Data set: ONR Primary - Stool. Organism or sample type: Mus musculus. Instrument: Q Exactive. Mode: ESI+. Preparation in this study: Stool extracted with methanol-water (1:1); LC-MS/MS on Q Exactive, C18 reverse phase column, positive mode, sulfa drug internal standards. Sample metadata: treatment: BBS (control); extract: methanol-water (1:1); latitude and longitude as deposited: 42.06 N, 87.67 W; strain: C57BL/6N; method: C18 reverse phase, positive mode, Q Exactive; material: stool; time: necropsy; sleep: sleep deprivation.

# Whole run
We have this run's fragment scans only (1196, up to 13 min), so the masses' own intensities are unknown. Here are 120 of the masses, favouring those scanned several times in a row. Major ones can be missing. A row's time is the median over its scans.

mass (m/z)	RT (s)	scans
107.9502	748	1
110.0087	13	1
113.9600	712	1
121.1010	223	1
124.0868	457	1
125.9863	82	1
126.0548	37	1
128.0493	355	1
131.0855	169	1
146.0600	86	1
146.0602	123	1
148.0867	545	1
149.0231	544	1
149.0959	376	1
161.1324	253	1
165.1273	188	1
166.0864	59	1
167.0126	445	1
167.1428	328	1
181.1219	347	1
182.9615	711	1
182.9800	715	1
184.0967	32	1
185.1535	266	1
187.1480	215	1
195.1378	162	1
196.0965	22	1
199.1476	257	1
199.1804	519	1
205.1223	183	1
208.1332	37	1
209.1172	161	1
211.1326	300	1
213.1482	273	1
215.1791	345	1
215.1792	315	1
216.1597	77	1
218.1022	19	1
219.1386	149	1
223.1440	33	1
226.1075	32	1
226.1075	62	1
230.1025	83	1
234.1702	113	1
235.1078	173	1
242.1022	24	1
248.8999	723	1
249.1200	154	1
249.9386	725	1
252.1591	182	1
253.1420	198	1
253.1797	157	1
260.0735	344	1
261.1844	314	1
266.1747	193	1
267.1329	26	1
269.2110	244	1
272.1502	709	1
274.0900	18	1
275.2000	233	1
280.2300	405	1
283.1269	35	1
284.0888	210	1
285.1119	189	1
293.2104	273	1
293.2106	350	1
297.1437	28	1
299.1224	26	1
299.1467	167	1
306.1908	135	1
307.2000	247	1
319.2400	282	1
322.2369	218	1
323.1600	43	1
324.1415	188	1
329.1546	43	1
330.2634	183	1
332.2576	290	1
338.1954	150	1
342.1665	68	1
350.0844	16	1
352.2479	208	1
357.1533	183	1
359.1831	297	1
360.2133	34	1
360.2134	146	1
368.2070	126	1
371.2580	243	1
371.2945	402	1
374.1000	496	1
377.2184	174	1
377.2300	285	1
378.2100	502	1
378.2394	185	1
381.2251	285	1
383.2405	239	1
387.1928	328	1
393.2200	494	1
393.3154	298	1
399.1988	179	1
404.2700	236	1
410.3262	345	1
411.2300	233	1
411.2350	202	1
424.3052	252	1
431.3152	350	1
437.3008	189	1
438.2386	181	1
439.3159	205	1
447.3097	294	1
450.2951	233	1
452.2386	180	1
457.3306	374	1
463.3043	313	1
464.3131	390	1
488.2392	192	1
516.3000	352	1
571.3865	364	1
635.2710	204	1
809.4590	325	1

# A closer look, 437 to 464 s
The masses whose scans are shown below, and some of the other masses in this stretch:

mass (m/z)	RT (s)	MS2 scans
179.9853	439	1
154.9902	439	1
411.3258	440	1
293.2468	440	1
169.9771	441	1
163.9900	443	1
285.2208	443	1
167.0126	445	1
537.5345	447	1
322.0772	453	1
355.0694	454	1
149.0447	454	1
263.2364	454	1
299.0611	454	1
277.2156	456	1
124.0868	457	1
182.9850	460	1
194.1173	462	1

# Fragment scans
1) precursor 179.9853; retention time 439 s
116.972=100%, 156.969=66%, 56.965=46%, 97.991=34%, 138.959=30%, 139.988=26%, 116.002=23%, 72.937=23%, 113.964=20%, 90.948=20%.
Reads as inorganic or metal-containing ion.

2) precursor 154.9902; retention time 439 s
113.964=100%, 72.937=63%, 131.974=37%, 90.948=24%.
Reads as inorganic or metal-containing ion.

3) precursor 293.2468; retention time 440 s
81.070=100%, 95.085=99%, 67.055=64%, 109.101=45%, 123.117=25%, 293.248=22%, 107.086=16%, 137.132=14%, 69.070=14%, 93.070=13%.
Tentatively the lipid FA 18:3 methyl ester (C19H32O2, [M+H]+).
Peak assignments: m/z 67.055 C5H7+ | m/z 69.070 C5H9+ | m/z 81.070 C6H9+ | m/z 93.070 C7H9+ | m/z 95.085 C7H11+ | m/z 107.086 C8H11+ | m/z 109.101 C8H13+ | m/z 123.117 C9H15+ | m/z 137.132 C10H17+ | m/z 293.248 precursor

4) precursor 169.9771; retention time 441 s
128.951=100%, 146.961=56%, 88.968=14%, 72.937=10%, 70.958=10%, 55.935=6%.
Reads as inorganic or metal-containing ion.

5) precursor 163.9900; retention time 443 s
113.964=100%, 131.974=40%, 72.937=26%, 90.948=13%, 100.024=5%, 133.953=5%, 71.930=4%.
Reads as inorganic or metal-containing ion.

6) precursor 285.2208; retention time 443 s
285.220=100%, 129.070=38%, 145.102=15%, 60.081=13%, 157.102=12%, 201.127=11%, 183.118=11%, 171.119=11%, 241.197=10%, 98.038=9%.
Tentative composition C20H29O+.
Ranked candidates for C20H28O [M+H]+: Cc1ccc2c(c1)CCC1C2C(O)CC2(C)C(C)CCC12: 0.13 | C=C(C)C1(C)CC(=O)C(CCCCCC)c2ccccc21: 0.06 | CC1(C)CCC(C)(C)c2cc3c(cc21)CCCC3CC=O: 0.03 | other: 0.78
Peak assignments: m/z 129.070 C10H9+ | m/z 145.102 C11H13+ | m/z 157.102 C12H13+ | m/z 201.127 C14H17O+ loss of C6H12 | m/z 285.220 precursor

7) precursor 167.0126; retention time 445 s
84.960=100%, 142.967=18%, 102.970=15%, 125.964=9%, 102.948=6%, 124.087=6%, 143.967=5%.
Reads as inorganic or metal-containing ion.

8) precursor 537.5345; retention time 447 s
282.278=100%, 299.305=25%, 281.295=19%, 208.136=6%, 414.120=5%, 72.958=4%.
[M+H]+ of C34H68N2O2; probably N-[2-(hexadecanoylamino)ethyl]hexadecanamide, CCCCCCCCCCCCCCCC(=O)NCCNC(=O)CCCCCCCCCCCCCCC or a near isomer. Likely class: Fatty Acyls.
Peak assignments: m/z 281.295 C18H37N2+ | m/z 282.278 C18H36NO+ | m/z 299.305 C18H39N2O+

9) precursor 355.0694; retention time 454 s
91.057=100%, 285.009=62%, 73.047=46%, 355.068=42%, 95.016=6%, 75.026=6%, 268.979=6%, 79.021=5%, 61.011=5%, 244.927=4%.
Reads as siloxane background ion.

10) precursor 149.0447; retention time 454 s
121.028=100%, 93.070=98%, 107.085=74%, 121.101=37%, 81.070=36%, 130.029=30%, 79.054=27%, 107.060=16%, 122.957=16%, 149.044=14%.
By mass alone: 79.054 C6H7+.

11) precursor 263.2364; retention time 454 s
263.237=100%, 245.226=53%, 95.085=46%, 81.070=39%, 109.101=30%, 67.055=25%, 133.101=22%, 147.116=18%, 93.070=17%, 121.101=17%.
Ion formula C18H31O+; adduct and structure open. Likely class: Fatty Acyls.
Peak assignments: m/z 67.055 C5H7+ | m/z 81.070 C6H9+ | m/z 93.070 C7H9+ | m/z 95.085 C7H11+ | m/z 109.101 C8H13+ | m/z 121.101 C9H13+ | m/z 133.101 C10H13+ | m/z 147.116 C11H15+ | m/z 245.226 C18H29+ loss of H2O | m/z 263.237 precursor

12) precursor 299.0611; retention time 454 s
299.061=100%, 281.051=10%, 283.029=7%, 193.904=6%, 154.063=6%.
Tentative composition C12H16N2O3PS+. This scan alone may not settle the call.
Peak assignments: m/z 283.029 C11H12N2O3PS+ loss of CH4 | m/z 299.061 precursor

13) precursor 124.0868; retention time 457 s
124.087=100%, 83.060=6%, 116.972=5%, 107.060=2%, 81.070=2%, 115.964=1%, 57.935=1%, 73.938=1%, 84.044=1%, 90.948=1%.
Ion formula C6H10N3+; adduct and structure open.

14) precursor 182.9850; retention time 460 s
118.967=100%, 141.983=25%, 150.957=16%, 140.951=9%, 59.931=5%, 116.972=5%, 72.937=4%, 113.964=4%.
Reads as inorganic or metal-containing ion.

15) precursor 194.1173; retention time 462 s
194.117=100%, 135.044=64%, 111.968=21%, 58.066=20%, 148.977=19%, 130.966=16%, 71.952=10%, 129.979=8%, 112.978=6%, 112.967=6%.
[M]+ of C11H16NO2; best candidate, uncertain: (4-carboxyphenyl)methyl-trimethylazanium, C[N+](C)(C)Cc1ccc(C(=O)O)cc1.
Ranked candidates for C11H16NO2 [M]+: (4-carboxyphenyl)methyl-trimethylazanium, C[N+](C)(C)Cc1ccc(C(=O)O)cc1: 0.53 | other: 0.47
Peak assignments: m/z 58.066 C3H8N+ | m/z 135.044 C8H7O2+ loss of C3H9N | m/z 194.117 precursor

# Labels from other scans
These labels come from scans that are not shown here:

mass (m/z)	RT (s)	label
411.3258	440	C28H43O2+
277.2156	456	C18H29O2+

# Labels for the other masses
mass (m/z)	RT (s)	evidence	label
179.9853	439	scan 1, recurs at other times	probably an inorganic or metal-containing ion (perhaps background, or a peak's tail)
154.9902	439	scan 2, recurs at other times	probably an inorganic or metal-containing ion (perhaps background, or a peak's tail)
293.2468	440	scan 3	tentatively FA 18:3 methyl ester, C19H32O2 [M+H]+
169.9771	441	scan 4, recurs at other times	probably an inorganic or metal-containing ion (perhaps background, or a peak's tail)
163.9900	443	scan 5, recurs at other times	probably an inorganic or metal-containing ion (perhaps background, or a peak's tail)
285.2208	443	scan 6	tentatively C20H29O+
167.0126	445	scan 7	probably an inorganic or metal-containing ion
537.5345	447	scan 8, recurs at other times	likely N-[2-(hexadecanoylamino)ethyl]hexadecanamide or an isomer, C34H68N2O2 [M+H]+, usually a lab contaminant (perhaps background, or a peak's tail)
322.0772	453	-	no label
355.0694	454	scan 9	probably a siloxane background ion
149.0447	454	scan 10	no label
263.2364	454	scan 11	C18H31O+
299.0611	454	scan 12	tentatively C12H16N2O3PS+
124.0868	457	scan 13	probably C6H10N3+
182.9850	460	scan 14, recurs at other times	probably an inorganic or metal-containing ion (perhaps background, or a peak's tail)
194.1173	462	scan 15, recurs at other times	tentatively (4-carboxyphenyl)methyl-trimethylazanium, C11H16NO2 [M]+, usually a lab contaminant (perhaps background, or a peak's tail)